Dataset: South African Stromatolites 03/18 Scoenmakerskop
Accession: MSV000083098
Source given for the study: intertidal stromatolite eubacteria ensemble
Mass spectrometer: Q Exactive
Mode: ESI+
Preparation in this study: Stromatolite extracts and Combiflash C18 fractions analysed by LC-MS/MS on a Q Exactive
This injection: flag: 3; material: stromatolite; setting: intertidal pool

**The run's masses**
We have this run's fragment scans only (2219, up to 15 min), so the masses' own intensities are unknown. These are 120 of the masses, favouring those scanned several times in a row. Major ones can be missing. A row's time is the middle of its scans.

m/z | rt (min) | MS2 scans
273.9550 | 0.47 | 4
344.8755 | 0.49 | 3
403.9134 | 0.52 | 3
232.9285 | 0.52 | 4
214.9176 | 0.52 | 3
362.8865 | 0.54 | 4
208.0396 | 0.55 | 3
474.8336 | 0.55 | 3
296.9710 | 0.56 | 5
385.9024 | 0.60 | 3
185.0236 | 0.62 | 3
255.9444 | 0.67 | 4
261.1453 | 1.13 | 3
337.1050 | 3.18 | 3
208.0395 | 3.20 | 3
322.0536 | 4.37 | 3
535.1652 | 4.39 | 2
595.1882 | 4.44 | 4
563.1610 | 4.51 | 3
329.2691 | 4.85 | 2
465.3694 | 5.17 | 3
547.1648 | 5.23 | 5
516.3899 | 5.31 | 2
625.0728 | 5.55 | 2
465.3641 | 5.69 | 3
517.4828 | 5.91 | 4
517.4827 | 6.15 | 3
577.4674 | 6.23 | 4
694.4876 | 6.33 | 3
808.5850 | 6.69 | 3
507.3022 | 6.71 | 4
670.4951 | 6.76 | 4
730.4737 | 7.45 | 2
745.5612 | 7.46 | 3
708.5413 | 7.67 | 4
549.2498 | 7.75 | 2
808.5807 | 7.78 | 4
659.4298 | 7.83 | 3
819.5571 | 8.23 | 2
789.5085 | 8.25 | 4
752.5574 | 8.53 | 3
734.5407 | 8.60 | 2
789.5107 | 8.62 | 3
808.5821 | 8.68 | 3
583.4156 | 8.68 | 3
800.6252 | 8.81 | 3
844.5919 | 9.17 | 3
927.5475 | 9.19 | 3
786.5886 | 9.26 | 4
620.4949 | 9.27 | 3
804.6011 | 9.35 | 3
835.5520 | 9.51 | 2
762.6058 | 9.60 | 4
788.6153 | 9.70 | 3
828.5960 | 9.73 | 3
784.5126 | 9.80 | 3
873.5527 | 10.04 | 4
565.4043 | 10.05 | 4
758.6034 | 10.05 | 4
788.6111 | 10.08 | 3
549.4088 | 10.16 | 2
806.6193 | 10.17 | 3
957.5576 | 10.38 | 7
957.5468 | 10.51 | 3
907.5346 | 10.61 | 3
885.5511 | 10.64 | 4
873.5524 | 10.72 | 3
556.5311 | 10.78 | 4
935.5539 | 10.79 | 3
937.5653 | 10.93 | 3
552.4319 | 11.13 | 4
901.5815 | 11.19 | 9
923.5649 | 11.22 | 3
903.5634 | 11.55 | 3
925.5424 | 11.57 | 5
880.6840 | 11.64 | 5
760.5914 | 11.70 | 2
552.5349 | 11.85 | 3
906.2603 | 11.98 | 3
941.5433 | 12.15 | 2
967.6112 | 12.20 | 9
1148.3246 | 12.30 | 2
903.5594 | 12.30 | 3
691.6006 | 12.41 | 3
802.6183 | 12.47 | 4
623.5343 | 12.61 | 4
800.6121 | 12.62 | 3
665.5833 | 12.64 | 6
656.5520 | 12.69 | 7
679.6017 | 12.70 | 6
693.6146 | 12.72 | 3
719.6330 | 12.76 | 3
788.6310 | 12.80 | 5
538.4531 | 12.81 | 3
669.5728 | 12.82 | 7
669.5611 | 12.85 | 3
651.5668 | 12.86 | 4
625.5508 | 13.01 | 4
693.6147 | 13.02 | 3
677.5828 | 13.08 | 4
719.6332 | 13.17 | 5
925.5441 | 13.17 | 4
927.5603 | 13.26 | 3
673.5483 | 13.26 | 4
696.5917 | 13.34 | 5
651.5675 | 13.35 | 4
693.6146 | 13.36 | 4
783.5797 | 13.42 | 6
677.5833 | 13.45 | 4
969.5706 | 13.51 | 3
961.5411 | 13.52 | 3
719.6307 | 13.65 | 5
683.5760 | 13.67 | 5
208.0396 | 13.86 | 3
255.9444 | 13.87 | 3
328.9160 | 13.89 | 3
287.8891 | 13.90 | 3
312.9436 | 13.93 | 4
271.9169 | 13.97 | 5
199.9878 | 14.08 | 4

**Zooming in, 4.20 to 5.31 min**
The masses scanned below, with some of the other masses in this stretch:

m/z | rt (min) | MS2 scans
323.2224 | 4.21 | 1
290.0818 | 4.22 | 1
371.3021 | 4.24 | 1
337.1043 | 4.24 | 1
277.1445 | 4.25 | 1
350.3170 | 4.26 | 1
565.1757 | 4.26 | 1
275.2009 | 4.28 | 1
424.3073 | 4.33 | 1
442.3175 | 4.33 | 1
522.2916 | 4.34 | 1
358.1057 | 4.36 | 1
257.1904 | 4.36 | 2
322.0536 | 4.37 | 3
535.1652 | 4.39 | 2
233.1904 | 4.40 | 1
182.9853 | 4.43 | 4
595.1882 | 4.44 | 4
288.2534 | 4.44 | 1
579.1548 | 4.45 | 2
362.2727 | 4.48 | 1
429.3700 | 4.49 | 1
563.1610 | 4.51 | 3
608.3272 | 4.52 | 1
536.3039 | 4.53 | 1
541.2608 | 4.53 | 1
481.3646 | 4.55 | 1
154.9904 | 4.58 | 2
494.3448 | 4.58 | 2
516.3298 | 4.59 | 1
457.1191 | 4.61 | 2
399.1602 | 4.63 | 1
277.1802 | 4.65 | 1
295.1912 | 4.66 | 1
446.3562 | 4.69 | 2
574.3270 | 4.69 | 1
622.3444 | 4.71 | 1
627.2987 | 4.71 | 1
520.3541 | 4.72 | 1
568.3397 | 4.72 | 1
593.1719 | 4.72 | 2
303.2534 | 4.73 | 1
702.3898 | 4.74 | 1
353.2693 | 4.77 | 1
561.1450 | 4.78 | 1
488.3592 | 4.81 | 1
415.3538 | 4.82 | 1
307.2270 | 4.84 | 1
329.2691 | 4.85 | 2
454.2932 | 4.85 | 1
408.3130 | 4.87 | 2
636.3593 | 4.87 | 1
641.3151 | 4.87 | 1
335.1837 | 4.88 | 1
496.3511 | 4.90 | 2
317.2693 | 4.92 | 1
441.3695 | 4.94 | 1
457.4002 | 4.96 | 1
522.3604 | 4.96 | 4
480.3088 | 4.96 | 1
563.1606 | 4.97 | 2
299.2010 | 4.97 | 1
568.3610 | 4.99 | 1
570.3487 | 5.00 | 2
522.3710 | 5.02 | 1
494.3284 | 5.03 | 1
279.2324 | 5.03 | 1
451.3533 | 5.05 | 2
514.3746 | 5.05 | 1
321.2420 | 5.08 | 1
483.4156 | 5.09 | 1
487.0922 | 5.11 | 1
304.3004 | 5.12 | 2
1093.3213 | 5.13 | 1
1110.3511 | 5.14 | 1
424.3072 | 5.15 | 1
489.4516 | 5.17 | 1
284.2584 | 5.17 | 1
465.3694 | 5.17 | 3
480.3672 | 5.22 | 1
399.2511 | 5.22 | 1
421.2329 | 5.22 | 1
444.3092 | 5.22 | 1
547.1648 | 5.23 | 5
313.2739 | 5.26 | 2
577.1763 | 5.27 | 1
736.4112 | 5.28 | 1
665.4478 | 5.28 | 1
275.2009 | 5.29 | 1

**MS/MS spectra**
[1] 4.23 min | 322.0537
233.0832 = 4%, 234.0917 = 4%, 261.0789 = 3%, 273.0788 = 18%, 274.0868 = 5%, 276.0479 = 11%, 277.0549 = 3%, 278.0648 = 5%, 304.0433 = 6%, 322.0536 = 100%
Likely formula C18H11NO3S ([M+H]+, ion C18H12NO3S+). Estimated probability 0.71.
Peak assignments:
m/z 233.0832 C16H11NO+•
m/z 234.0917 C16H12NO+ loss of C2O2S
m/z 261.0789 C17H11NO2+•
m/z 273.0788 C18H11NO2+•
m/z 274.0868 C18H12NO2+ loss of OS
m/z 276.0479 C17H10NOS+ loss of CH2O2
m/z 277.0549 C17H11NOS+•
m/z 278.0648 C17H12NOS+ loss of CO2
m/z 304.0433 C18H10NO2S+ loss of H2O
m/z 322.0536 C18H12NO3S+ precursor

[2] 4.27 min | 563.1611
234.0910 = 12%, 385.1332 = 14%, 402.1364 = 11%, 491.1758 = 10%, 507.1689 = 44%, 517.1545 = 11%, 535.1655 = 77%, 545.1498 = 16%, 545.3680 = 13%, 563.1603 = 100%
Best ion formula, uncertain: C36H23N2O5+. Estimated probability 0.62.
Peak assignments:
m/z 234.0910 C16H12NO+
m/z 385.1332 C27H17N2O+
m/z 402.1364 C27H18N2O2+•
m/z 491.1758 C34H23N2O2+ loss of C2O3
m/z 507.1689 C34H23N2O3+ loss of C2O2
m/z 517.1545 C35H21N2O3+ loss of CH2O2
m/z 535.1655 C35H23N2O4+ loss of CO
m/z 545.1498 C36H21N2O4+ loss of H2O
m/z 563.1603 C36H23N2O5+ precursor

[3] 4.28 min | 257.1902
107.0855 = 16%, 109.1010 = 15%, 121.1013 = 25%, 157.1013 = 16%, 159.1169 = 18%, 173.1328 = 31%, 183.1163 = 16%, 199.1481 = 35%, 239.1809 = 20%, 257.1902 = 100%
Composition C18H25O+; not identified further. Possibly formed in the source. Estimated probability 1.00.
Peak assignments:
m/z 107.0855 C8H11+
m/z 109.1010 C8H13+
m/z 121.1013 C9H13+
m/z 157.1013 C12H13+
m/z 159.1169 C12H15+ loss of C6H10O
m/z 173.1328 C13H17+ loss of C5H8O
m/z 183.1163 C14H15+ loss of C4H10O
m/z 199.1481 C15H19+ loss of C3H6O
m/z 239.1809 C18H23+ loss of H2O
m/z 257.1902 C18H25O+ precursor

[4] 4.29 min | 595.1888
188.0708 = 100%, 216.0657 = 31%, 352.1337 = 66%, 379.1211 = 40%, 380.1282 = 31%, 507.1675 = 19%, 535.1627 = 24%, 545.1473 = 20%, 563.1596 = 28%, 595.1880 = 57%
Likely formula C37H26N2O6 ([M+H]+, ion C37H27N2O6+). Estimated probability 0.80.
Peak assignments:
m/z 188.0708 C11H10NO2+
m/z 216.0657 C12H10NO3+
m/z 352.1337 C24H18NO2+
m/z 379.1211 C25H17NO3+•
m/z 380.1282 C25H18NO3+
m/z 545.1473 C36H21N2O4+
m/z 563.1596 C36H23N2O5+ loss of CH4O
m/z 595.1880 C37H27N2O6+ precursor

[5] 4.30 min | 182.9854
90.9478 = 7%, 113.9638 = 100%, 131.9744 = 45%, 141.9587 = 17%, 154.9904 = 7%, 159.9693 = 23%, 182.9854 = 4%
Likely inorganic or metal-containing ion. Estimated probability 0.80.

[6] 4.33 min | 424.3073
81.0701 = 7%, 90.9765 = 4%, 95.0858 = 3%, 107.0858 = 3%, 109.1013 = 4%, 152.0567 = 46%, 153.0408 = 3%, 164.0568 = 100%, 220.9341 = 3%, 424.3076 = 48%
Best ion formula, uncertain: C25H38N5O+. Estimated probability 0.54.
Peak assignments:
m/z 81.0701 C6H9+
m/z 152.0567 C5H6N5O+
m/z 164.0568 C6H6N5O+
m/z 424.3076 C25H38N5O+ precursor
Candidates for C25H37N5O [M+H]+, with the chance of each:
C=C1CCCC2C1(C)CCC(C)C2(C)CCC1(C)CCn2cnc3ncnc(c32)N1O, p=0.17
C=C1CCC2C(C)(C)CCCC2(C)C1CCC(C)=CCn1c(=O)[nH]c2ncnc(N)c21 (in silico), p=0.06
something else, p=0.77

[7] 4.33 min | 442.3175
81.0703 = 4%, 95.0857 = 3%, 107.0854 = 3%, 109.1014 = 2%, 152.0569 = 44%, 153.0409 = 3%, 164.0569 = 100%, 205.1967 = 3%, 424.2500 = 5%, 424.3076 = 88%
Likely formula C25H39N5O2 ([M+H]+, ion C25H40N5O2+). Estimated probability 0.86.
Peak assignments:
m/z 81.0703 C6H9+
m/z 152.0569 C5H6N5O+
m/z 164.0569 C6H6N5O+
m/z 424.3076 C25H38N5O+ loss of H2O

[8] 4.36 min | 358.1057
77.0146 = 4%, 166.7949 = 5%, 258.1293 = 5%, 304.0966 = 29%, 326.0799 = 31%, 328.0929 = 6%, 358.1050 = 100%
Best ion formula, uncertain: C20H17NNaO4+. Estimated probability 0.68.
Peak assignments:
m/z 304.0966 C19H14NO3+ loss of CH3NaO
m/z 326.0799 C19H13NNaO3+ loss of CH4O
m/z 358.1050 C20H17NNaO4+ precursor

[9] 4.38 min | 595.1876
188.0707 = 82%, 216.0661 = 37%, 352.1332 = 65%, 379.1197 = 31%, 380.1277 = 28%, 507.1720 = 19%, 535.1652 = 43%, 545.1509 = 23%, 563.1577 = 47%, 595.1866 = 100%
Likely formula C37H26N2O6 ([M+H]+, ion C37H27N2O6+). Estimated probability 0.79.
Peak assignments:
m/z 188.0707 C11H10NO2+
m/z 216.0661 C12H10NO3+
m/z 352.1332 C24H18NO2+
m/z 379.1197 C22H19O6+
m/z 380.1277 C25H18NO3+
m/z 507.1720 C34H23N2O3+ loss of C3H4O3
m/z 535.1652 C35H23N2O4+ loss of C2H4O2
m/z 545.1509 C36H21N2O4+
m/z 595.1866 C37H27N2O6+ precursor

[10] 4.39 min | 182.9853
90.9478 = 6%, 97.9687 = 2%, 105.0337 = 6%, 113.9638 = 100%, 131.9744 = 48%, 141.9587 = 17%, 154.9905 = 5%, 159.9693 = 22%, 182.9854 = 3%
Likely inorganic or metal-containing ion. Estimated probability 0.80.

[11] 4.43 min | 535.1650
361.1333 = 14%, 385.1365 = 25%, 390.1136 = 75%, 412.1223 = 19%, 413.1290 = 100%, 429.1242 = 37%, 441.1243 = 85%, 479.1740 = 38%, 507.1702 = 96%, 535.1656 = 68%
Likely formula C35H22N2O4 ([M+H]+, ion C35H23N2O4+). Estimated probability 0.93.
Peak assignments:
m/z 361.1333 C25H17N2O+
m/z 390.1136 C26H16NO3+
m/z 412.1223 C28H16N2O2+•
m/z 413.1290 C28H17N2O2+
m/z 429.1242 C28H17N2O3+
m/z 441.1243 C29H17N2O3+ loss of C6H6O
m/z 479.1740 C33H23N2O2+ loss of C2O2
m/z 507.1702 C34H23N2O3+ loss of CO
m/z 535.1656 C35H23N2O4+ precursor
Candidates for C35H22N2O4 [M+H]+, with the chance of each:
O=C1C(=Cc2ccc(O)cc2)c2[nH]c3ccccc3c2C1=C1C(=O)C(c2ccc(O)cc2)c2[nH]c3ccccc3c21 (in silico), p=0.14
something else, p=0.86

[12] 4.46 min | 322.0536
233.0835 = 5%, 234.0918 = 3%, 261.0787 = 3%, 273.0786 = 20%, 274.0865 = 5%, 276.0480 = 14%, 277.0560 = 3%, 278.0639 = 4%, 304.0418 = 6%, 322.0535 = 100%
Likely formula C18H11NO3S ([M+H]+, ion C18H12NO3S+). Estimated probability 0.71.
Peak assignments:
m/z 233.0835 C16H11NO+•
m/z 234.0918 C16H12NO+ loss of C2O2S
m/z 261.0787 C17H11NO2+•
m/z 273.0786 C18H11NO2+•
m/z 274.0865 C18H12NO2+ loss of OS
m/z 276.0480 C17H10NOS+ loss of CH2O2
m/z 277.0560 C17H11NOS+•
m/z 278.0639 C17H12NOS+ loss of CO2
m/z 304.0418 C18H10NO2S+ loss of H2O
m/z 322.0535 C18H12NO3S+ precursor

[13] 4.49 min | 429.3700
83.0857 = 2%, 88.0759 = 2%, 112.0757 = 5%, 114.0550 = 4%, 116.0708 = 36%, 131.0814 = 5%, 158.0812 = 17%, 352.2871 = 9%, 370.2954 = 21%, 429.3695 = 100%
Best ion formula, uncertain: C24H49N2O4+. Estimated probability 0.69.
Peak assignments:
m/z 83.0857 C6H11+
m/z 88.0759 C4H10NO+
m/z 112.0757 C6H10NO+
m/z 114.0550 C5H8NO2+
m/z 116.0708 C5H10NO2+
m/z 131.0814 C5H11N2O2+
m/z 158.0812 C7H12NO3+
m/z 370.2954 C21H40NO4+ loss of C3H9N
m/z 429.3695 C24H49N2O4+ precursor

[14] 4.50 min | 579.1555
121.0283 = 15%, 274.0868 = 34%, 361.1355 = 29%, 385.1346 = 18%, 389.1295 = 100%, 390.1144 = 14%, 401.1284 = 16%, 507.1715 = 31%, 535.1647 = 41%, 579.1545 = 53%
Best ion formula, uncertain: C36H23N2O6+. Estimated probability 0.83.
Peak assignments:
m/z 121.0283 C7H5O2+
m/z 274.0868 C18H12NO2+
m/z 361.1355 C25H17N2O+
m/z 385.1346 C27H17N2O+
m/z 389.1295 C26H17N2O2+
m/z 390.1144 C26H16NO3+
m/z 401.1284 C27H17N2O2+
m/z 507.1715 C34H23N2O3+ loss of C2O3
m/z 535.1647 C35H23N2O4+ loss of CO2
m/z 579.1545 C36H23N2O6+ precursor

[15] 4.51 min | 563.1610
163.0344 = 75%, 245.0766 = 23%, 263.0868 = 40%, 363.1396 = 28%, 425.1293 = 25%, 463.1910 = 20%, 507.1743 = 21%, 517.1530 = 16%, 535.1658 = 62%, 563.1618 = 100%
Best ion formula, uncertain: C36H23N2O5+. A better scan would help confirm this. Estimated probability 0.69.
Peak assignments:
m/z 163.0344 C4H7N2O5+
m/z 263.0868 C21H11+
m/z 425.1293 C29H17N2O2+
m/z 517.1530 C35H21N2O3+ loss of CH2O2
m/z 535.1658 C35H23N2O4+ loss of CO
m/z 563.1618 C36H23N2O5+ precursor

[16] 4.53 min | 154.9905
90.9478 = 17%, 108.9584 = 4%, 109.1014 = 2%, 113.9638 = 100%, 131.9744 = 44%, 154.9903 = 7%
Likely inorganic or metal-containing ion. Estimated probability 0.80.

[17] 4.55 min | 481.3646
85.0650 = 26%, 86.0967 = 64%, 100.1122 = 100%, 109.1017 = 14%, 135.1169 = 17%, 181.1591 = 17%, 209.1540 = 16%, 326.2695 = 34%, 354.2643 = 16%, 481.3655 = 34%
Candidate ion formulas, none certain: C27H49N2O5+ 0.79. Assuming C27H49N2O5+: fragments: 354.2643 C20H36NO4+, 326.2695 C19H36NO3+, 209.1540 C13H21O2+, 181.1591 C12H21O+, 135.1169 C10H15+, 109.1017 C8H13+, 100.1122 C6H14N+, 86.0967 C5H12N+, 85.0650 C5H9O+. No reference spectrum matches.

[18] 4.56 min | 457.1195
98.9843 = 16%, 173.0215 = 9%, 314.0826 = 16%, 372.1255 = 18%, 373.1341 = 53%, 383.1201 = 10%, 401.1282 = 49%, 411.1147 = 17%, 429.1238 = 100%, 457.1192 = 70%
Likely formula C29H16N2O4 ([M+H]+, ion C29H17N2O4+). Estimated probability 0.79.
Peak assignments:
m/z 314.0826 C20H12NO3+
m/z 372.1255 C26H16N2O+•
m/z 373.1341 C26H17N2O+ loss of C3O3
m/z 383.1201 C27H15N2O+ loss of C2H2O3
m/z 401.1282 C27H17N2O2+ loss of C2O2
m/z 411.1147 C28H15N2O2+ loss of CH2O2
m/z 429.1238 C28H17N2O3+ loss of CO
m/z 457.1192 C29H17N2O4+ precursor

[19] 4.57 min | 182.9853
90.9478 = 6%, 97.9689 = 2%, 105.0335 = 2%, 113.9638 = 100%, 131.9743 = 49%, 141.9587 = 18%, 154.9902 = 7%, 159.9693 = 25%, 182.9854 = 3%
Likely inorganic or metal-containing ion. Estimated probability 0.80.

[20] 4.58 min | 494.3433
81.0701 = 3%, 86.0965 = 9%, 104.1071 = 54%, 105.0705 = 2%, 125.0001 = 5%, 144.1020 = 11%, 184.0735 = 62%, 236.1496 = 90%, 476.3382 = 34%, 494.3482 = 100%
Small ions: 104.1071 C5H14NO+, 86.0965 C5H12N+. Often a marker: 104.1071 (choline); isomers are possible. No confident formula. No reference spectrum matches.

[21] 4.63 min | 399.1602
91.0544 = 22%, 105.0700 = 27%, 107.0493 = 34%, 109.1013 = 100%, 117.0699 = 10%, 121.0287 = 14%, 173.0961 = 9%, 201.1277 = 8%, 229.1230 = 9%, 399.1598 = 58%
Likely formula C26H22O4 ([M+H]+, ion C26H23O4+). A better scan would help confirm this. Estimated probability 0.87.
Peak assignments:
m/z 91.0544 C7H7+
m/z 105.0700 C8H9+
m/z 107.0493 C7H7O+
m/z 109.1013 C8H13+
m/z 117.0699 C9H9+
m/z 121.0287 C7H5O2+
m/z 173.0961 C12H13O+
m/z 201.1277 C14H17O+
m/z 229.1230 C15H17O2+
m/z 399.1598 C26H23O4+ precursor

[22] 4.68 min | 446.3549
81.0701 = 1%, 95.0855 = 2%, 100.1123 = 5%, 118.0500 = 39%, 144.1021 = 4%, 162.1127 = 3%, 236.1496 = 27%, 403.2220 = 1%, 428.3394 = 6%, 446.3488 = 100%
Small ions: 162.1127 C7H16NO3+, 144.1021 C7H14NO2+, 118.0500 C4H8NO3+, 100.1123 C6H14N+, 95.0855 C7H11+. No confident formula. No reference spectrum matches.

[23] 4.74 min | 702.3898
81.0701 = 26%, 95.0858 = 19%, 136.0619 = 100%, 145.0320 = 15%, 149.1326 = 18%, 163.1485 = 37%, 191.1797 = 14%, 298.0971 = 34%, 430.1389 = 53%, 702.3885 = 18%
Small ions: 163.1485 C12H19+, 149.1326 C11H17+, 95.0858 C7H11+, 81.0701 C6H9+. No confident formula. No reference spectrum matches.

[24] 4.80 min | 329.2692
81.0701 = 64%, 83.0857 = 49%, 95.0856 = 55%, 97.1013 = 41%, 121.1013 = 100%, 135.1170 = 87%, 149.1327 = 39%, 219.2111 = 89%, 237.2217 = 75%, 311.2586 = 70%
Composition C19H37O4+; not identified further. Estimated probability 1.00.
Peak assignments:
m/z 81.0701 C6H9+
m/z 83.0857 C6H11+
m/z 95.0856 C7H11+
m/z 97.1013 C7H13+
m/z 121.1013 C9H13+
m/z 135.1170 C10H15+
m/z 149.1327 C11H17+
m/z 219.2111 C16H27+
m/z 237.2217 C16H29O+ loss of C3H8O3
m/z 311.2586 C19H35O3+ loss of H2O

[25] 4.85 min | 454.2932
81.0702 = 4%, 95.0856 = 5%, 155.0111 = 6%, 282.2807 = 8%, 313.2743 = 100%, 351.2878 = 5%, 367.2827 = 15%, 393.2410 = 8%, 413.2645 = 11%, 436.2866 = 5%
lysophosphatidylethanolamine; LPE 16:0; C21H44NO7P; [M+H]+. The spectrum gives chain length, not branching or attachment site.
Peak assignments:
m/z 95.0856 C7H11+
m/z 155.0111 C3H8O5P+
m/z 282.2807 C18H36NO+
m/z 313.2743 C19H37O3+
m/z 393.2410 C19H38O6P+ loss of C2H7NO

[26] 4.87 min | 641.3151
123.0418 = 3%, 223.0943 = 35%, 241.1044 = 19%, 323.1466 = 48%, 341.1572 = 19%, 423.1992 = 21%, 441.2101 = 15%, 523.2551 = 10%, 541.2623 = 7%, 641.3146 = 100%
Likely formula C30H50O13 ([M+Na]+, ion C30H50NaO13+). Estimated probability 0.97.
Peak assignments:
m/z 123.0418 C5H8NaO2+
m/z 223.0943 C10H16NaO4+
m/z 241.1044 C10H18NaO5+
m/z 323.1466 C15H24NaO6+
m/z 341.1572 C15H26NaO7+
m/z 423.1992 C20H32NaO8+
m/z 523.2551 C27H39O10+
m/z 641.3146 C30H50NaO13+ precursor

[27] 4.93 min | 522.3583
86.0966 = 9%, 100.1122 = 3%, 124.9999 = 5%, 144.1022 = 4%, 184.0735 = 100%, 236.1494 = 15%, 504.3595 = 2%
Composition C26H53NO7P+; not identified further. Estimated probability 1.00. Class: Glycerophospholipids.
Peak assignments:
m/z 86.0966 C5H12N+
m/z 124.9999 C2H6O4P+
m/z 144.1022 C7H14NO2+
m/z 184.0735 C5H15NO4P+

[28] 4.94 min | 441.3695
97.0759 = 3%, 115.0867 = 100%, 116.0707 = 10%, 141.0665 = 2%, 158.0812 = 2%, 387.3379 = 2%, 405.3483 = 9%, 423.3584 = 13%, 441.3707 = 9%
Likely formula C25H48N2O4 ([M+H]+, ion C25H49N2O4+). Estimated probability 0.94. Class: Carboxylic acids and derivatives.
Peak assignments:
m/z 115.0867 C5H11N2O+
m/z 116.0707 C5H10NO2+
m/z 405.3483 C25H45N2O2+ loss of 2 H2O
m/z 423.3584 C25H47N2O3+ loss of H2O
m/z 441.3707 C25H49N2O4+ precursor

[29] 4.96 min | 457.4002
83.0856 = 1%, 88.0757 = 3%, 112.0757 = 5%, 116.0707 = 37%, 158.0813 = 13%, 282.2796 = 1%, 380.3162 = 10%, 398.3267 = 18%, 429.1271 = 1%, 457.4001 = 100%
Composition C26H53N2O4+; not identified further. Estimated probability 0.99.
Peak assignments:
m/z 88.0757 C4H10NO+
m/z 112.0757 C6H10NO+
m/z 116.0707 C5H10NO2+
m/z 158.0813 C7H12NO3+
m/z 380.3162 C23H42NO3+
m/z 398.3267 C23H44NO4+ loss of C3H9N
m/z 457.4001 C26H53N2O4+ precursor

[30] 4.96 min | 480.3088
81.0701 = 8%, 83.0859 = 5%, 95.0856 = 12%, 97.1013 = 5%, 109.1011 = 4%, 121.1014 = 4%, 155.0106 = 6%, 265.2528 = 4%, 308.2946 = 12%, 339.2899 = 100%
Fragments are those of a lysophosphatidylethanolamine. Mass fits LPE 18:1, C23H46NO7P, as [M+H]+.
Peak assignments:
m/z 81.0701 C6H9+
m/z 83.0859 C6H11+
m/z 95.0856 C7H11+
m/z 97.1013 C7H13+
m/z 109.1011 C8H13+
m/z 121.1014 C9H13+
m/z 155.0106 C3H8O5P+
m/z 265.2528 C18H33O+
m/z 308.2946 C20H38NO+
m/z 339.2899 C21H39O3+

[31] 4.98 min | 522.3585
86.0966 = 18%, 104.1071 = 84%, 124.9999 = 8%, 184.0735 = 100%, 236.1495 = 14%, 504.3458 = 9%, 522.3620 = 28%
[M+H]+ of LPC 18:1, C26H52NO7P (rule-based lipid annotation).
Peak assignments:
m/z 86.0966 C5H12N+
m/z 104.1071 C5H14NO+
m/z 124.9999 C2H6O4P+
m/z 184.0735 C5H15NO4P+
m/z 504.3458 C26H51NO6P+ loss of H2O
m/z 522.3620 C26H53NO7P+ precursor

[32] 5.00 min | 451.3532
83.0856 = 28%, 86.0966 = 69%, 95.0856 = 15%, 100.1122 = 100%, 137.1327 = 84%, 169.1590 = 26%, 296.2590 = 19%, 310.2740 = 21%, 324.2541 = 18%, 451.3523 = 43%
Best ion formula, uncertain: C26H47N2O4+. Estimated probability 0.81.
Peak assignments:
m/z 83.0856 C6H11+
m/z 86.0966 C5H12N+
m/z 95.0856 C7H11+
m/z 100.1122 C6H14N+
m/z 137.1327 C10H17+
m/z 169.1590 C11H21O+
m/z 296.2590 C18H34NO2+
m/z 310.2740 C19H36NO2+
m/z 324.2541 C19H34NO3+
m/z 451.3523 C26H47N2O4+ precursor

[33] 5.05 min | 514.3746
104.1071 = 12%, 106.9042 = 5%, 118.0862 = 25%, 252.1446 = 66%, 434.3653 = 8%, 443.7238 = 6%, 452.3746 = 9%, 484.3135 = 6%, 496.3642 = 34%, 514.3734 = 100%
Composition C28H52NO7+; not identified further. Estimated probability 0.96.
Peak assignments:
m/z 104.1071 C5H14NO+
m/z 118.0862 C5H12NO2+
m/z 252.1446 C10H22NO6+
m/z 434.3653 C27H48NO3+ loss of CH4O4
m/z 452.3746 C27H50NO4+ loss of CH2O3
m/z 496.3642 C28H50NO6+ loss of H2O
m/z 514.3734 C28H52NO7+ precursor

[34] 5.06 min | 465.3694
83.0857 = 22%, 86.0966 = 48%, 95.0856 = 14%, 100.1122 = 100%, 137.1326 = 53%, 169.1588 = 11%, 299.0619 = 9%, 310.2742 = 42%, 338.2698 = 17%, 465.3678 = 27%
Composition C27H49N2O4+; not identified further. Estimated probability 0.95.
Peak assignments:
m/z 83.0857 C6H11+
m/z 86.0966 C5H12N+
m/z 95.0856 C7H11+
m/z 100.1122 C6H14N+
m/z 137.1326 C10H17+
m/z 169.1588 C11H21O+
m/z 310.2742 C19H36NO2+
m/z 338.2698 C20H36NO3+
m/z 465.3678 C27H49N2O4+ precursor

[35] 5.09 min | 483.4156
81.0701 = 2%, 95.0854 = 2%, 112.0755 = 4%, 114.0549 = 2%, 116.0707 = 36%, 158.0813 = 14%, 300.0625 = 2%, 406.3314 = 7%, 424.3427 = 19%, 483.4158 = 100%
Best ion formula, uncertain: C28H55N2O4+. Estimated probability 0.70.
Peak assignments:
m/z 81.0701 C6H9+
m/z 95.0854 C7H11+
m/z 112.0755 C6H10NO+
m/z 114.0549 C5H8NO2+
m/z 116.0707 C5H10NO2+
m/z 158.0813 C7H12NO3+
m/z 406.3314 C25H44NO3+
m/z 424.3427 C25H46NO4+ loss of C3H9N
m/z 483.4158 C28H55N2O4+ precursor

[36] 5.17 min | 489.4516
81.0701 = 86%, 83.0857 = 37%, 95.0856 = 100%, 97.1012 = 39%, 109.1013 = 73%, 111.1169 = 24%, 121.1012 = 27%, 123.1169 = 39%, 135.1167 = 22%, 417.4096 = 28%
Likely formula C29H60O5 ([M+H]+, ion C29H61O5+). Estimated probability 0.98.
Peak assignments:
m/z 81.0701 C6H9+
m/z 83.0857 C6H11+
m/z 95.0856 C7H11+
m/z 97.1012 C7H13+
m/z 109.1013 C8H13+
m/z 111.1169 C8H15+
m/z 121.1012 C9H13+
m/z 123.1169 C9H15+
m/z 135.1167 C10H15+
m/z 417.4096 C29H53O+

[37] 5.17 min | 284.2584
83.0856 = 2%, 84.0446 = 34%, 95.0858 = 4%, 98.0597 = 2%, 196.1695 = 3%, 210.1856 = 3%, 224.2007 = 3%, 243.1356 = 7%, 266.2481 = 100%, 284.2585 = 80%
Likely formula C17H33NO2 ([M+H]+, ion C17H34NO2+). Estimated probability 0.91.
Peak assignments:
m/z 84.0446 C4H6NO+
m/z 266.2481 C17H32NO+ loss of H2O
m/z 284.2585 C17H34NO2+ precursor

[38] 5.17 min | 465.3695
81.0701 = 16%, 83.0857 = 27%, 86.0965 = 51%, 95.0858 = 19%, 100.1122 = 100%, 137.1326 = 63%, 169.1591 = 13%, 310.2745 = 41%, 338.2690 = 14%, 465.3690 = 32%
Composition C27H49N2O4+; not identified further. Estimated probability 0.95.
Peak assignments:
m/z 81.0701 C6H9+
m/z 83.0857 C6H11+
m/z 86.0965 C5H12N+
m/z 95.0858 C7H11+
m/z 100.1122 C6H14N+
m/z 137.1326 C10H17+
m/z 169.1591 C11H21O+
m/z 310.2745 C19H36NO2+
m/z 338.2690 C20H36NO3+
m/z 465.3690 C27H49N2O4+ precursor

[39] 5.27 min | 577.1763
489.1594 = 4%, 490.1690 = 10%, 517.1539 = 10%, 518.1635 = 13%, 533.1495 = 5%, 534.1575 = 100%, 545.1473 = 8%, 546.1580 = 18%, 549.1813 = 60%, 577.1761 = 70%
Mass differences fit CO to 549.1813, C2H4O2 to 517.1539. No confident formula. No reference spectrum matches.

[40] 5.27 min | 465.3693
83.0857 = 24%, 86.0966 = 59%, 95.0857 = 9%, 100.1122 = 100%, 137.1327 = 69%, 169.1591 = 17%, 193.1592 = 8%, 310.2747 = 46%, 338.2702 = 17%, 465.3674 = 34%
Composition C27H49N2O4+; not identified further. Estimated probability 0.95.
Peak assignments:
m/z 83.0857 C6H11+
m/z 86.0966 C5H12N+
m/z 95.0857 C7H11+
m/z 100.1122 C6H14N+
m/z 137.1327 C10H17+
m/z 169.1591 C11H21O+
m/z 193.1592 C13H21O+
m/z 310.2747 C19H36NO2+
m/z 338.2702 C20H36NO3+
m/z 465.3674 C27H49N2O4+ precursor

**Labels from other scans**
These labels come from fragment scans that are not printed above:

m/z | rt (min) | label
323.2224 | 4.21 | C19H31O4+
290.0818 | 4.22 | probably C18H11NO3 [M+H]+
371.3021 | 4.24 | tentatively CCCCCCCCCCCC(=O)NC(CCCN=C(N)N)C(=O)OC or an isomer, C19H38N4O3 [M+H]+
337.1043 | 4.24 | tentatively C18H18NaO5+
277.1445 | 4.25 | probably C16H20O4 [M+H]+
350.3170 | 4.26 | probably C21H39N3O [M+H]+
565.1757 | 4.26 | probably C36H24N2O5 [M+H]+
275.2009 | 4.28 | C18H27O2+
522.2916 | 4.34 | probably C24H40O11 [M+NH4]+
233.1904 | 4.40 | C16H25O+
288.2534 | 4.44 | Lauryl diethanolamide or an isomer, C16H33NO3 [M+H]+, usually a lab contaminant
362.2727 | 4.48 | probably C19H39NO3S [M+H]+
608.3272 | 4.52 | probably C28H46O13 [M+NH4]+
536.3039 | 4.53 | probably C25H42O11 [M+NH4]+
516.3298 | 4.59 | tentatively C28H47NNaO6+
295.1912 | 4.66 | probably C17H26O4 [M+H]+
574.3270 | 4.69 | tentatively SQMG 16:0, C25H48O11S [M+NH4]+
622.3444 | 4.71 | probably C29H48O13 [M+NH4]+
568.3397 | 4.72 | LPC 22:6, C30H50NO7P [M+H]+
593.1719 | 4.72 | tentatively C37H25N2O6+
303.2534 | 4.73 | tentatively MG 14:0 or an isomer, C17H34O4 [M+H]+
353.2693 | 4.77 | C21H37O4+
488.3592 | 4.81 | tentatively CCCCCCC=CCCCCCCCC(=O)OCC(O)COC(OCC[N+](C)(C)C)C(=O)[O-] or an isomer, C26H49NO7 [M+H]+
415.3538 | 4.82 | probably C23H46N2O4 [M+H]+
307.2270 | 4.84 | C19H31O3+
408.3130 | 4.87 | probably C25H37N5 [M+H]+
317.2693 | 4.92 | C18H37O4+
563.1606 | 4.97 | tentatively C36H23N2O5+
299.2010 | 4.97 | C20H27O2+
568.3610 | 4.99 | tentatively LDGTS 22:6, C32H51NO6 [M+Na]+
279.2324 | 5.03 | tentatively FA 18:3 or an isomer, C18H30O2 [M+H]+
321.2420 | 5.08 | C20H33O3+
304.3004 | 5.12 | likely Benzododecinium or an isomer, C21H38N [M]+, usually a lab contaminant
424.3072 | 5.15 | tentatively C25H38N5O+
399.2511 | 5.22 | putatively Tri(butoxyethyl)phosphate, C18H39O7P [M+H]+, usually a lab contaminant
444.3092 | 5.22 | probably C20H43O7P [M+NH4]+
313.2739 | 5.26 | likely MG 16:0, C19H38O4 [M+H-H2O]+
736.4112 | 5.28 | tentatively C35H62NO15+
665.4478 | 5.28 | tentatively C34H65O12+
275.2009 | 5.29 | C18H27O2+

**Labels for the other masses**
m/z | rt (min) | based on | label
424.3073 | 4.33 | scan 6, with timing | probably [M+H-H2O]+ of the molecule that gives 442.3175 (C25H39N5O2)
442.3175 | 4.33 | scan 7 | probably C25H39N5O2 [M+H]+
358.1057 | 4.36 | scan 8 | tentatively C20H17NNaO4+
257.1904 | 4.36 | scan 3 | C18H25O+
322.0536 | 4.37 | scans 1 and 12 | probably C18H11NO3S [M+H]+
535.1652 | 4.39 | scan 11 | probably C35H22N2O4 [M+H]+
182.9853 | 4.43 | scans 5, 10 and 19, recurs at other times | probably an inorganic or metal-containing ion (perhaps background, or a peak's tail)
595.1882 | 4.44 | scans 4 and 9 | probably C37H26N2O6 [M+H]+
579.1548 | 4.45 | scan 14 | tentatively C36H23N2O6+
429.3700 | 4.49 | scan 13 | tentatively C24H49N2O4+
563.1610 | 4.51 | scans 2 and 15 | tentatively C36H23N2O5+
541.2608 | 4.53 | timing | probably [M+Na]+ of the molecule that gives 536.3039 (C25H42O11)
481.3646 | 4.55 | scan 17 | not assigned
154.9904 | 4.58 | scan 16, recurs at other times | probably an inorganic or metal-containing ion (perhaps background, or a peak's tail)
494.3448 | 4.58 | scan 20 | not assigned
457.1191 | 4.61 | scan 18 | probably C29H16N2O4 [M+H]+
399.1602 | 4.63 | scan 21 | probably C26H22O4 [M+H]+
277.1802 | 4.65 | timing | probably [M+H-H2O]+ of the molecule that gives 295.1912 (C17H26O4)
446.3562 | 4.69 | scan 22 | not assigned
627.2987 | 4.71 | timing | probably [M+Na]+ of the molecule that gives 622.3444 (C29H48O13)
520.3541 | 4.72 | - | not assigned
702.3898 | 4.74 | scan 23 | not assigned
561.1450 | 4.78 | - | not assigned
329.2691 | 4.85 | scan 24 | C19H37O4+
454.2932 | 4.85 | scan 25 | LPE 16:0, C21H44NO7P [M+H]+
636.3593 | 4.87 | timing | probably [M+NH4]+ of the molecule that gives 641.3151 (C30H50O13)
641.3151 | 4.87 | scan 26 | probably C30H50O13 [M+Na]+
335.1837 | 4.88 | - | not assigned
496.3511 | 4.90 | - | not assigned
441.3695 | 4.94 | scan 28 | probably C25H48N2O4 [M+H]+
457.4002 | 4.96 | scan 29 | C26H53N2O4+
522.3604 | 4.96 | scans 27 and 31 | LPC 18:1, C26H52NO7P [M+H]+
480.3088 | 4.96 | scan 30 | LPE 18:1, C23H46NO7P [M+H]+
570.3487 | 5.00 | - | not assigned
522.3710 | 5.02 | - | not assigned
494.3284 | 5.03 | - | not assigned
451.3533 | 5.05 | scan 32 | tentatively C26H47N2O4+
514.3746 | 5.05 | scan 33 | C28H52NO7+
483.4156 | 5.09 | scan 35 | tentatively C28H55N2O4+
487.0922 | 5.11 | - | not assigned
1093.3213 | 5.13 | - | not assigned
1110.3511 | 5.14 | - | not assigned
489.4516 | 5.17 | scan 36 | probably C29H60O5 [M+H]+
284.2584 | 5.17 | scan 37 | probably C17H33NO2 [M+H]+
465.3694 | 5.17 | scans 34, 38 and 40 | C27H49N2O4+
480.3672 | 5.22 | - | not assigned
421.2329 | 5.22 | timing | probably [M+Na]+ of the molecule that gives 399.2511 (putatively Tri(butoxyethyl)phosphate), usually a lab contaminant
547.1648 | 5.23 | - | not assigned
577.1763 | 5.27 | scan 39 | not assigned

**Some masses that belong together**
- At 4.33 min, 2 masses probably come from one molecule, C25H39N5O2: 442.3175 [M+H]+ and 424.3073 [M+H-H2O]+.
- At 4.53 min, 2 masses probably come from one molecule, C25H42O11: 536.3039 [M+NH4]+ and 541.2608 [M+Na]+.
- At 4.66 min, 2 masses probably come from one molecule, C17H26O4: 295.1912 [M+H]+ and 277.1802 [M+H-H2O]+.
- At 4.71 min, 2 masses probably come from one molecule, C29H48O13: 622.3444 [M+NH4]+ and 627.2987 [M+Na]+.
- At 4.87 min, 2 masses probably come from one molecule, C30H50O13: 641.3151 [M+Na]+ and 636.3593 [M+NH4]+.
- At 5.22 min, 2 masses probably come from one molecule, putatively Tri(butoxyethyl)phosphate (C18H39O7P), usually a lab contaminant: 399.2511 [M+H]+ and 421.2329 [M+Na]+.